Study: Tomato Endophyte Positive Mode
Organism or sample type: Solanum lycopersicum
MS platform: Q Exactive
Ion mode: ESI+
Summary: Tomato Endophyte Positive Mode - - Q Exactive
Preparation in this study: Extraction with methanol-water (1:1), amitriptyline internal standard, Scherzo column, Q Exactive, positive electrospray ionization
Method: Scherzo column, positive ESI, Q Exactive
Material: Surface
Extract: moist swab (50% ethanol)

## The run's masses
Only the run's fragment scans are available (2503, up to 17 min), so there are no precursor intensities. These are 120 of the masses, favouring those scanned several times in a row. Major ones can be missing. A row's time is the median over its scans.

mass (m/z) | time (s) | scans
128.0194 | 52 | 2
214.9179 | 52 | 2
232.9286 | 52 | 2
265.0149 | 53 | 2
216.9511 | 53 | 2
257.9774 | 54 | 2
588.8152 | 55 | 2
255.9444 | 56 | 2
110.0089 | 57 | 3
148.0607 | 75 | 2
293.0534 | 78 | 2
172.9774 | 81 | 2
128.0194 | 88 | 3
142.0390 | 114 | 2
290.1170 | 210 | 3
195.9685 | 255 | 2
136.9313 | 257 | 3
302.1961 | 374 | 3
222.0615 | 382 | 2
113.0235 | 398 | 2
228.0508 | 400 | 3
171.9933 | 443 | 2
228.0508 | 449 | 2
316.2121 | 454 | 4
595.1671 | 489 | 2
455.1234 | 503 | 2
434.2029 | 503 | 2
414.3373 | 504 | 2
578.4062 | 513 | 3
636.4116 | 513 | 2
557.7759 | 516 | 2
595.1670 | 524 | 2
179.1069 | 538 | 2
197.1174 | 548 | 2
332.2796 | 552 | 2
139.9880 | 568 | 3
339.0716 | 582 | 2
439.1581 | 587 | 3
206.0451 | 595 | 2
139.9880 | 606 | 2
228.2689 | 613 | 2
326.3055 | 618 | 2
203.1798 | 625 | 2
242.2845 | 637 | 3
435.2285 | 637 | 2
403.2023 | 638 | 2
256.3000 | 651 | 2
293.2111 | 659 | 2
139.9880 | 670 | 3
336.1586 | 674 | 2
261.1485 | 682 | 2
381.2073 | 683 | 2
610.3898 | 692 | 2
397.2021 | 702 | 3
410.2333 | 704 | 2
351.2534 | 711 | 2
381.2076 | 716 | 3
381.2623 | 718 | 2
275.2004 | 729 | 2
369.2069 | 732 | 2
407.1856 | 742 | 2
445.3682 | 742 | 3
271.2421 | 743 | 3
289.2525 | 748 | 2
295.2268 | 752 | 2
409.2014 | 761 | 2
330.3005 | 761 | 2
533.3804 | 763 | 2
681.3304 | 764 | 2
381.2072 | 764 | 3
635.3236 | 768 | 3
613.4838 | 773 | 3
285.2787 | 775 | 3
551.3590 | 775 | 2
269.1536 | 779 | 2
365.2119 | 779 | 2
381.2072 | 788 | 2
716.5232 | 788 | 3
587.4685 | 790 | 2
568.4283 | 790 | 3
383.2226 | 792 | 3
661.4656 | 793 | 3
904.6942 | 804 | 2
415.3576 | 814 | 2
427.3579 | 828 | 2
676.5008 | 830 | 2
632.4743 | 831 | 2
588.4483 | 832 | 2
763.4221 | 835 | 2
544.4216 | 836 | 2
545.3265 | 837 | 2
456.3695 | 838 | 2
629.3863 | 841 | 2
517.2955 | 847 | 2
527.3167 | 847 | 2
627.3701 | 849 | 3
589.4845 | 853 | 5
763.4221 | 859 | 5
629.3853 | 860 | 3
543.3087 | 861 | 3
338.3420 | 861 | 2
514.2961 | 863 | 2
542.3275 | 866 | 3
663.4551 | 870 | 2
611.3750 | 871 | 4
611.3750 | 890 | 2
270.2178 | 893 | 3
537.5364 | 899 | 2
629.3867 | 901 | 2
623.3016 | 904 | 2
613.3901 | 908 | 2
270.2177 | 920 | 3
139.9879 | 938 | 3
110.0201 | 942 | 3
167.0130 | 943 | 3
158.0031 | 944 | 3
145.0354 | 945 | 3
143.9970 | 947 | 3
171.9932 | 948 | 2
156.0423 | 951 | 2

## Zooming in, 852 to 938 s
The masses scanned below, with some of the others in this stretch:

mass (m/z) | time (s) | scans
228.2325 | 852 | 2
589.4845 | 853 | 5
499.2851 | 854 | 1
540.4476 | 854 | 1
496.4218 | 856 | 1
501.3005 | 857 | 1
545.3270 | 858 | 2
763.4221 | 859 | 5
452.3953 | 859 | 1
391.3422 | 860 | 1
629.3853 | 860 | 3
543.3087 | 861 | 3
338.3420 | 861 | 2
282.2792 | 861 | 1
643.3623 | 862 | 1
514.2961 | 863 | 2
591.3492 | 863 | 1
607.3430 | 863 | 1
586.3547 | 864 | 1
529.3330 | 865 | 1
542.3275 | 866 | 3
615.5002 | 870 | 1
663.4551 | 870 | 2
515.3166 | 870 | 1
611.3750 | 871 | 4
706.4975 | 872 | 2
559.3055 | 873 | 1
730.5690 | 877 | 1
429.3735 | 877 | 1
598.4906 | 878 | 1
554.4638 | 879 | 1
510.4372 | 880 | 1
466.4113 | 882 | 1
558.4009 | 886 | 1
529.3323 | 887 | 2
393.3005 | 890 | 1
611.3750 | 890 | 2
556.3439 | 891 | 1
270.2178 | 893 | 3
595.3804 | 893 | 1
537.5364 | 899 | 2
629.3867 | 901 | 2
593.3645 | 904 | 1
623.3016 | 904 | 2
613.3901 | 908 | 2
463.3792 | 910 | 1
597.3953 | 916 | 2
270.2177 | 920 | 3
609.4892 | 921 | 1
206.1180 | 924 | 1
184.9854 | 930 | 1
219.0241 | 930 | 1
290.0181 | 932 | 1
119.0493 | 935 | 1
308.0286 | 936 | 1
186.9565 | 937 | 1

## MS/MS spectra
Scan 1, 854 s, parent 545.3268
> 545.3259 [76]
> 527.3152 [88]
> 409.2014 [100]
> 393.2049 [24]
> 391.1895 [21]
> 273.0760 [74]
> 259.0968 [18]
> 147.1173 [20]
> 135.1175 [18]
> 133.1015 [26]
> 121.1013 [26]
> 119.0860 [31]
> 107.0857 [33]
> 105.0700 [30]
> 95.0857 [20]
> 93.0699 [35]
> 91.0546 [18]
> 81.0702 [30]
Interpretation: Ion formula probably C35H45O5+.
Fragment ions: 545.3259 C35H45O5+ precursor | 527.3152 C35H43O4+ (H2O lost) | 409.2014 C25H29O5+ | 393.2049 C25H29O4+ | 391.1895 C25H27O4+ | 273.0760 C15H13O5+ | 259.0968 C15H15O4+ | 147.1173 C11H15+ | 135.1175 C10H15+ | 133.1015 C10H13+ | 121.1013 C9H13+ | 119.0860 C9H11+ | 107.0857 C8H11+ | 105.0700 C8H9+ | 95.0857 C7H11+ | 93.0699 C7H9+ | 91.0546 C7H7+ | 81.0702 C6H9+

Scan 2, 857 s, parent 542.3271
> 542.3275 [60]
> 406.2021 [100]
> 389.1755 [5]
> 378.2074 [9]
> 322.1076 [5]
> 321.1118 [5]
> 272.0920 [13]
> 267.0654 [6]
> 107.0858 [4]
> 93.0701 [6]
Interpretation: Ranked ion formulas (unconfirmed): C35H44NO4+ 0.70. Assuming C35H44NO4+: peaks explained: 406.2021 C25H28NO4+, 389.1755 C25H25O4+, 378.2074 C24H28NO3+, 322.1076 C19H16NO4+, 321.1118 C20H17O4+, 272.0920 C15H14NO4+, 267.0654 C16H11O4+, 107.0858 C8H11+, 93.0701 C7H9+.

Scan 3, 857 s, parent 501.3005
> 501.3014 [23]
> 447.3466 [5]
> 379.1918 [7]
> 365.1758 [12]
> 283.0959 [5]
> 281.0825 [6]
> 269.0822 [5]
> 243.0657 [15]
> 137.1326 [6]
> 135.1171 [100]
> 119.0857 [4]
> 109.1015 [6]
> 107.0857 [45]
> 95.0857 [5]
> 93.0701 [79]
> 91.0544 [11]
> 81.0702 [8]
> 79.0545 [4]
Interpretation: Ranked ion formulas (unconfirmed): C33H41O4+ 0.72. Assuming C33H41O4+: fragment formulas: 379.1918 C24H27O4+, 365.1758 C23H25O4+, 283.0959 C17H15O4+, 281.0825 C17H13O4+, 269.0822 C16H13O4+, 243.0657 C14H11O4+, 137.1326 C10H17+, 135.1171 C10H15+, 119.0857 C9H11+, 109.1015 C8H13+, 107.0857 C8H11+, 95.0857 C7H11+, 93.0701 C7H9+, 91.0544 C7H7+, 81.0702 C6H9+, 79.0545 C6H7+.

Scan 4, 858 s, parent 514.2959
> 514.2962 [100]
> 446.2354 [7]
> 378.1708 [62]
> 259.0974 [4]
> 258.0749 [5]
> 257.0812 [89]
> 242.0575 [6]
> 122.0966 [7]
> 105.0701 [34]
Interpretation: Ranked ion formulas (unconfirmed): C33H40NO4+ 0.70. Assuming C33H40NO4+: assigned ions: 446.2354 C28H32NO4+, 378.1708 C23H24NO4+, 259.0974 C15H15O4+, 257.0812 C15H13O4+, 122.0966 C8H12N+, 105.0701 C8H9+.

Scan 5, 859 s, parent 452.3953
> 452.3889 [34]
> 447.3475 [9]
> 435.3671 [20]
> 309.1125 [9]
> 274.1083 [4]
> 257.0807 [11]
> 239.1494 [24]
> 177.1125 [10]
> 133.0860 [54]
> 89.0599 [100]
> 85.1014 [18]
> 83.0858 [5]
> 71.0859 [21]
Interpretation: Likely CCCCCCCCCCCCCCOCCOCCOCCOCCOCCO or a close isomer (C24H50O6, [M+NH4]+). Likely class: Organooxygen compounds.
Fragment ions: 435.3671 C24H51O6+ (NH3 lost) | 239.1494 C10H23O6+ | 85.1014 C6H13+ | 83.0858 C6H11+ | 71.0859 C5H11+

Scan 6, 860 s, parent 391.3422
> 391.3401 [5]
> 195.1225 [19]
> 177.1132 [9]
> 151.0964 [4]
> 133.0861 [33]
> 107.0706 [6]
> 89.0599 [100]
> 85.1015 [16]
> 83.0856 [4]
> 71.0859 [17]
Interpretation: Likely 2-[2-[2-(2-tetradecoxyethoxy)ethoxy]ethoxy]ethanol, CCCCCCCCCCCCCCOCCOCCOCCOCCO or a close isomer (C22H46O5, [M+H]+). Likely class: Organooxygen compounds.
Fragment ions: 391.3401 C22H47O5+ precursor | 195.1225 C8H19O5+ | 151.0964 C6H15O4+ | 107.0706 C4H11O3+ | 85.1015 C6H13+ | 83.0856 C6H11+ | 71.0859 C5H11+

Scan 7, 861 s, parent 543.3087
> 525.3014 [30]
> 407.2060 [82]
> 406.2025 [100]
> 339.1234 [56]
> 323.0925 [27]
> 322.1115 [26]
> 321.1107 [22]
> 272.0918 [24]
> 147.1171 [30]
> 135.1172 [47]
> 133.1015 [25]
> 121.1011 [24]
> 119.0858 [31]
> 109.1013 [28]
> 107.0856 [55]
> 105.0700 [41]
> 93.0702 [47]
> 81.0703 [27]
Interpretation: Fragments with one fitting formula: 147.1171 C11H15+, 135.1172 C10H15+, 133.1015 C10H13+, 121.1011 C9H13+, 119.0858 C9H11+, 109.1013 C8H13+, 107.0856 C8H11+, 105.0700 C8H9+, 93.0702 C7H9+, 81.0703 C6H9+. Ranked ion formulas (unconfirmed): C27H47N2O7S+ 0.40.

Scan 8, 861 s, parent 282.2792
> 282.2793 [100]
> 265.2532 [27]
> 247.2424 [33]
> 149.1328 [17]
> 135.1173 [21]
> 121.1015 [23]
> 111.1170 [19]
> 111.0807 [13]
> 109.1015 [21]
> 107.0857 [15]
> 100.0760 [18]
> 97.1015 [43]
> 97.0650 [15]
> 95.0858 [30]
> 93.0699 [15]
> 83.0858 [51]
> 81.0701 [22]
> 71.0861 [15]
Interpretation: A weak lead: FA 18:1 amide, C18H35NO, [M+H]+.
Fragment ions: 282.2793 C18H36NO+ precursor | 265.2532 C18H33O+ (NH3 lost) | 247.2424 C18H31+ (H2O + NH3 lost) | 149.1328 C11H17+ | 135.1173 C10H15+ | 121.1015 C9H13+ | 111.1170 C8H15+ | 111.0807 C7H11O+ | 109.1015 C8H13+ | 107.0857 C8H11+ | 100.0760 C5H10NO+ | 97.1015 C7H13+ | 97.0650 C6H9O+ | 95.0858 C7H11+ | 93.0699 C7H9+ | 83.0858 C6H11+ | 81.0701 C6H9+ | 71.0861 C5H11+

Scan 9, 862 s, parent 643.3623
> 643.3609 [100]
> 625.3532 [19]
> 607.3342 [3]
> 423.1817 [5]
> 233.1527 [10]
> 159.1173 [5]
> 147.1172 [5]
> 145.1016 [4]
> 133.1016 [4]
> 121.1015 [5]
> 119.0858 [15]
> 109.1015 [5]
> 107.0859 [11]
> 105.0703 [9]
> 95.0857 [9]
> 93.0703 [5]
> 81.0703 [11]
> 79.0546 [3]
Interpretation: Neutral losses: H2O to 625.3532. Fragments with one fitting formula: 159.1173 C12H15+, 147.1172 C11H15+, 145.1016 C11H13+, 133.1016 C10H13+, 121.1015 C9H13+, 119.0858 C9H11+, 109.1015 C8H13+, 107.0859 C8H11+, 105.0703 C8H9+, 95.0857 C7H11+, 93.0703 C7H9+, 81.0703 C6H9+, 79.0546 C6H7+. Ranked ion formulas (unconfirmed): C38H52NaO7+ 0.41.

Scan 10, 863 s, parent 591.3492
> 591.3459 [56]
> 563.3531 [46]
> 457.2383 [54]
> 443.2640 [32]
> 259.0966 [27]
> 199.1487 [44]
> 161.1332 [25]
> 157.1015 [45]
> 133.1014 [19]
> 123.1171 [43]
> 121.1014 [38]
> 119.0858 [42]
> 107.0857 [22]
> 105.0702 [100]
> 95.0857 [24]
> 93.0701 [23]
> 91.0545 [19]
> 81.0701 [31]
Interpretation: Neutral losses: CO to 563.3531. Fragments with one fitting formula: 161.1332 C12H17+, 157.1015 C12H13+, 133.1014 C10H13+, 123.1171 C9H15+, 121.1014 C9H13+, 119.0858 C9H11+, 107.0857 C8H11+, 105.0702 C8H9+, 95.0857 C7H11+, 93.0701 C7H9+, 91.0545 C7H7+, 81.0701 C6H9+. Commonly read as 91.0545 (benzyl or tropylium), though other structures fit. Ranked ion formulas (unconfirmed): C28H51N2O11+ 0.30; C40H47O4+ 0.09.

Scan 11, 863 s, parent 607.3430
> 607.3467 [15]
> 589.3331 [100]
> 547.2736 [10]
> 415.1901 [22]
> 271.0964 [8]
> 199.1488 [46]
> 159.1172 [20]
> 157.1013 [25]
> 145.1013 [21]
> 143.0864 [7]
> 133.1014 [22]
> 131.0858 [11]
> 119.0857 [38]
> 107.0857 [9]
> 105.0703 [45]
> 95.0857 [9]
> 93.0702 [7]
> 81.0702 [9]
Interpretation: Neutral losses: H2O to 589.3331. Ranked ion formulas (unconfirmed): C40H47O5+ 0.54; C28H51N2O12+ 0.34. Top candidate: [M+H]+ of C40H46O5. Assuming C40H47O5+: fragments: 589.3331 C40H45O4+, 415.1901 C27H27O4+, 271.0964 C16H15O4+, 199.1488 C15H19+, 159.1172 C12H15+, 157.1013 C12H13+, 145.1013 C11H13+, 143.0864 C11H11+, 133.1014 C10H13+, 131.0858 C10H11+, 119.0857 C9H11+, 107.0857 C8H11+, 105.0703 C8H9+, 95.0857 C7H11+, 93.0702 C7H9+, 81.0702 C6H9+.

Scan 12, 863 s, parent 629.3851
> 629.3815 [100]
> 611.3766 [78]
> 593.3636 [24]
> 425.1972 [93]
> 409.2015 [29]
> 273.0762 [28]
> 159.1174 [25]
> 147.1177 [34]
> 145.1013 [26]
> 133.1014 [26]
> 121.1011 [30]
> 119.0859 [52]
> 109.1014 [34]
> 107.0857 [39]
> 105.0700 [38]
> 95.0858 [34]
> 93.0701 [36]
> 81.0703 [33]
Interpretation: Neutral losses: H2O to 611.3766, 2 H2O to 593.3636. Ranked ion formulas (unconfirmed): C40H53O6+ 0.87. Top candidate: [M+H]+ of C40H52O6. Assuming C40H53O6+: assigned product ions: 611.3766 C40H51O5+, 593.3636 C40H49O4+, 425.1972 C25H29O6+, 409.2015 C25H29O5+, 273.0762 C15H13O5+, 159.1174 C12H15+, 147.1177 C11H15+, 145.1013 C11H13+, 133.1014 C10H13+, 121.1011 C9H13+, 119.0859 C9H11+, 109.1014 C8H13+, 107.0857 C8H11+, 105.0700 C8H9+, 95.0858 C7H11+, 93.0701 C7H9+, 81.0703 C6H9+. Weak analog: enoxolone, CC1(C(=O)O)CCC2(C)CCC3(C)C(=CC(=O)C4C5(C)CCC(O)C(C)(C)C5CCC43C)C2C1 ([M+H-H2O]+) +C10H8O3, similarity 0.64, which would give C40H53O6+.

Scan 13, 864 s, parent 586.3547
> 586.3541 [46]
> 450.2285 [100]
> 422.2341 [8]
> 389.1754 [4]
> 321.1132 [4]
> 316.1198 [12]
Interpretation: Ranked ion formulas (unconfirmed): C37H48NO5+ 0.15.

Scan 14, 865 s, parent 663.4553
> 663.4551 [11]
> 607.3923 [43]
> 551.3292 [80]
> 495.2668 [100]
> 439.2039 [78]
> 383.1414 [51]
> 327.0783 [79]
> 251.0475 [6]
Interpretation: Neutral losses: C4H8 to 607.3923. Ranked ion formulas (unconfirmed): C42H64O4P+ 0.24.

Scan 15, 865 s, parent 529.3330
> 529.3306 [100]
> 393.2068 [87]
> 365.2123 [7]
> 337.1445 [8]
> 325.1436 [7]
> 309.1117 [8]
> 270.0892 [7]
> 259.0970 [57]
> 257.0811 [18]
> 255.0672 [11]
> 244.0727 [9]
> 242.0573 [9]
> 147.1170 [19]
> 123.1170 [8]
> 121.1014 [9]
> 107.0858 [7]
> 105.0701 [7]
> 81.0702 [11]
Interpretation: Fragments with one fitting formula: 147.1170 C11H15+, 123.1170 C9H15+, 121.1014 C9H13+, 107.0858 C8H11+, 105.0701 C8H9+, 81.0702 C6H9+. Ranked ion formulas (unconfirmed): C35H45O4+ 0.25.

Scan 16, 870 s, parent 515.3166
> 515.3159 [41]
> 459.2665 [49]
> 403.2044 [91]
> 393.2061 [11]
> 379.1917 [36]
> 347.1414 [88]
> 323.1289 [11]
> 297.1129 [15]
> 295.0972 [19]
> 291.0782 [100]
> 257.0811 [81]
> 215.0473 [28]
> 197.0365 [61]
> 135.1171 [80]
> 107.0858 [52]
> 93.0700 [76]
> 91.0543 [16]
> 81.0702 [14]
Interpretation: Ion formula probably C34H43O4+.
Fragment ions: 515.3159 C34H43O4+ precursor | 393.2061 C25H29O4+ | 379.1917 C24H27O4+ | 323.1289 C20H19O4+ | 297.1129 C18H17O4+ | 295.0972 C18H15O4+ | 257.0811 C15H13O4+ | 135.1171 C10H15+ | 107.0858 C8H11+ | 93.0700 C7H9+ | 91.0543 C7H7+ | 81.0702 C6H9+

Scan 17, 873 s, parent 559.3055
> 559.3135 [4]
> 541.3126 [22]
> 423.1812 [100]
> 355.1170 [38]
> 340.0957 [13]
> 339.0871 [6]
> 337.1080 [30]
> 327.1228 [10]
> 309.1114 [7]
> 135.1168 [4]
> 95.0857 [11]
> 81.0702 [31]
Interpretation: The ion is C35H43O6+.
Fragment ions: 423.1812 C25H27O6+ | 355.1170 C20H19O6+ | 340.0957 C19H16O6+• | 339.0871 C19H15O6+ | 337.1080 C20H17O5+ | 327.1228 C19H19O5+ | 309.1114 C19H17O4+ | 135.1168 C10H15+ | 95.0857 C7H11+ | 81.0702 C6H9+

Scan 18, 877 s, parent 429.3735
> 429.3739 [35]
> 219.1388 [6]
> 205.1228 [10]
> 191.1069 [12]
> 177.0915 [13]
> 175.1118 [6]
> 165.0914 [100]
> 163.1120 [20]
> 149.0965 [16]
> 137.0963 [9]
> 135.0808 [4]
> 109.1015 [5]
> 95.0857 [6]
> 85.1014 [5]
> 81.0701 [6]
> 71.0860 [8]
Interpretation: The ion is C29H49O2+. Likely class: Prenol lipids.
Fragment ions: 429.3739 C29H49O2+ precursor | 219.1388 C14H19O2+ | 205.1228 C13H17O2+ | 191.1069 C12H15O2+ | 177.0915 C11H13O2+ | 175.1118 C12H15O+ | 165.0914 C10H13O2+ | 163.1120 C11H15O+ | 149.0965 C10H13O+ | 137.0963 C9H13O+ | 135.0808 C9H11O+ | 109.1015 C8H13+ | 95.0857 C7H11+ | 85.1014 C6H13+ | 81.0701 C6H9+ | 71.0860 C5H11+

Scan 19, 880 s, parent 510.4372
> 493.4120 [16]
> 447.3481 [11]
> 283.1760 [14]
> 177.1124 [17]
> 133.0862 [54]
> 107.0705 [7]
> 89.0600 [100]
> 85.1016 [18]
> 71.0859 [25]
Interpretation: Ion C27H60NO7+, likely [M+NH4]+ of C27H56O7; structure open. Likely class: Organooxygen compounds.
Candidates for C27H56O7 [M+NH4]+, with the chance of each: CCCCCCCCCCCCCCCOCCOCCOCCOCCOCCOCCO, p=0.50 | something else, p=0.50
Fragment ions: 493.4120 C27H57O7+ (NH3 lost) | 283.1760 C12H27O7+ | 107.0705 C4H11O3+ | 85.1016 C6H13+ | 71.0859 C5H11+

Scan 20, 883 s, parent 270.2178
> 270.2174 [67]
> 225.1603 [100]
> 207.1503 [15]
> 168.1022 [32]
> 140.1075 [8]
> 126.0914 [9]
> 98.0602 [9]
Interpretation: Ion C14H28N3O2+, likely [M+H]+ of C14H27N3O2; structure open.
Fragment ions: 270.2174 C14H28N3O2+ precursor | 225.1603 C12H21N2O2+ (C2H7N lost) | 207.1503 C12H19N2O+ | 168.1022 C9H14NO2+ | 140.1075 C8H14NO+ | 126.0914 C7H12NO+ | 98.0602 C5H8NO+

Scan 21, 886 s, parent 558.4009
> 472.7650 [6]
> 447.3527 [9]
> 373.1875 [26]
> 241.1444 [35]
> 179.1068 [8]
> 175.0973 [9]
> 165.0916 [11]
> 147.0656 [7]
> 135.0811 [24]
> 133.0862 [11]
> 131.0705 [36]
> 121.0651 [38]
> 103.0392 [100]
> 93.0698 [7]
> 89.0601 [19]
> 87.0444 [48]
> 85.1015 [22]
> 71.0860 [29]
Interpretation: [M+NH4]+ of C30H52O8; a weak lead is CCCCCCCCc1ccc(OCCOCCOCCOCCOCCOCC(=O)OC(C)(C)C)cc1 or something close to it.
Fragment ions: 373.1875 C18H29O8+ | 241.1444 C13H21O4+ | 179.1068 C11H15O2+ | 175.0973 C8H15O4+ | 165.0916 C10H13O2+ | 147.0656 C6H11O4+ | 135.0811 C9H11O+ | 131.0705 C6H11O3+ | 121.0651 C8H9O+ | 103.0392 C4H7O3+ | 93.0698 C7H9+ | 87.0444 C4H7O2+ | 85.1015 C6H13+ | 71.0860 C5H11+

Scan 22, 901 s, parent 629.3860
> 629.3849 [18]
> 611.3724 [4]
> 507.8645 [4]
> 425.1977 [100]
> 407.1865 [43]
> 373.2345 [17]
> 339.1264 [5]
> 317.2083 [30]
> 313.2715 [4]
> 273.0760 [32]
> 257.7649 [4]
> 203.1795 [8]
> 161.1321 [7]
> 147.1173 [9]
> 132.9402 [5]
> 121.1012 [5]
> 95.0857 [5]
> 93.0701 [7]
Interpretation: Fragments with one fitting formula: 161.1321 C12H17+, 147.1173 C11H15+, 121.1012 C9H13+, 93.0701 C7H9+.

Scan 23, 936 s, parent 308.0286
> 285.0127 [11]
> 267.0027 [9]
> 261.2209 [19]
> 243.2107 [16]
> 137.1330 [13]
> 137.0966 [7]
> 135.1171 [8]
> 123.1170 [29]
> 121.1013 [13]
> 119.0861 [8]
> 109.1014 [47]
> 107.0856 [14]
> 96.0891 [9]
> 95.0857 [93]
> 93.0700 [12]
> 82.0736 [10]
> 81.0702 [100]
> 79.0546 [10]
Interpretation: Fragments with one fitting formula: 107.0856 C8H11+, 95.0857 C7H11+, 93.0700 C7H9+, 81.0702 C6H9+, 79.0546 C6H7+. Ranked ion formulas (unconfirmed): C14H15BrNO2+ 0.35.

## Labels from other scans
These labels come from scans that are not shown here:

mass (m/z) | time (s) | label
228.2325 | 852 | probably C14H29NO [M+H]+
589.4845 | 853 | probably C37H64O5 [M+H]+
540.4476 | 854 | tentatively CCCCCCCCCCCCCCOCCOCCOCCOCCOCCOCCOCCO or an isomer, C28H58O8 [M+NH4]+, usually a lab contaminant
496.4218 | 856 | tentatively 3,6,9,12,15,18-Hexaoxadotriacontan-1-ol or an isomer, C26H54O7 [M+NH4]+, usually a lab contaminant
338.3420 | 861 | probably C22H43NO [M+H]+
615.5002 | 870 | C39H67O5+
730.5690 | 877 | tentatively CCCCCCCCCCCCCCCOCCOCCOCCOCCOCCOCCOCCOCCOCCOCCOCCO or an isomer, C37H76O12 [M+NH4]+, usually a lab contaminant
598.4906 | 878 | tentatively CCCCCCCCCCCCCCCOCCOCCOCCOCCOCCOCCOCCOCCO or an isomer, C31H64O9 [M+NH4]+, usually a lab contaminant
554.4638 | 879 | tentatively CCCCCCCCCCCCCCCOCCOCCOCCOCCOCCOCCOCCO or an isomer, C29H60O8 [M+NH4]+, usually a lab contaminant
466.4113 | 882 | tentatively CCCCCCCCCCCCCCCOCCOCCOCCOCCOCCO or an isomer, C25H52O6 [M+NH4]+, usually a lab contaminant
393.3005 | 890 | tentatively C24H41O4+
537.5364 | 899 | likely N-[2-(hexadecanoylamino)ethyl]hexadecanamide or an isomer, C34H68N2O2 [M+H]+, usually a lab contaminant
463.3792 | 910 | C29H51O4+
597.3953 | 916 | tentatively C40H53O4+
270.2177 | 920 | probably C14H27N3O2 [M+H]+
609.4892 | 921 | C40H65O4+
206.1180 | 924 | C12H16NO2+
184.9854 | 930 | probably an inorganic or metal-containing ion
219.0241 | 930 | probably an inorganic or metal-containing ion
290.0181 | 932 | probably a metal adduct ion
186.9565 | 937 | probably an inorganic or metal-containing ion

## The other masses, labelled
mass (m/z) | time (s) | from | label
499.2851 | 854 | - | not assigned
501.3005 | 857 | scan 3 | not assigned
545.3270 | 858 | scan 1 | tentatively C35H45O5+
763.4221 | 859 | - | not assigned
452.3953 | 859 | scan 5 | likely CCCCCCCCCCCCCCOCCOCCOCCOCCOCCO or an isomer, C24H50O6 [M+NH4]+, usually a lab contaminant
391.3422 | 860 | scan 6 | likely 2-[2-[2-(2-tetradecoxyethoxy)ethoxy]ethoxy]ethanol or an isomer, C22H46O5 [M+H]+, usually a lab contaminant
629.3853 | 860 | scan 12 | not assigned
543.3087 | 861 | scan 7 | not assigned
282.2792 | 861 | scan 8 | tentatively FA 18:1 amide, C18H35NO [M+H]+, usually a lab contaminant
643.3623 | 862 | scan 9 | not assigned
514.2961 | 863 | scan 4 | not assigned
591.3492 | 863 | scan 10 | not assigned
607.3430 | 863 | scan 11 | not assigned
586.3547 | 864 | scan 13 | not assigned
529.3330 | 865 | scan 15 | not assigned
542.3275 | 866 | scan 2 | not assigned
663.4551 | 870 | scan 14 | not assigned
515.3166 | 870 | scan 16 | tentatively C34H43O4+
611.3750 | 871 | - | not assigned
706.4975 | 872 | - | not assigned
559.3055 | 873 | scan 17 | C35H43O6+
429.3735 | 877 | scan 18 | C29H49O2+
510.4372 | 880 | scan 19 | probably C27H56O7 [M+NH4]+, in a PEG-type series, so probably a contaminant
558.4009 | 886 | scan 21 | tentatively CCCCCCCCc1ccc(OCCOCCOCCOCCOCCOCC(=O)OC(C)(C)C)cc1 or an isomer, C30H52O8 [M+NH4]+, usually a lab contaminant
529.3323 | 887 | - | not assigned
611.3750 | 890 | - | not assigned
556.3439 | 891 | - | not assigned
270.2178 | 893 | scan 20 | probably C14H27N3O2 [M+H]+
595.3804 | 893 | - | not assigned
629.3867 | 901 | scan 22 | not assigned
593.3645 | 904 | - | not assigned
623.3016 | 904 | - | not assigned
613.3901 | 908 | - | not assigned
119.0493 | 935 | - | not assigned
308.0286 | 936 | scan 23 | not assigned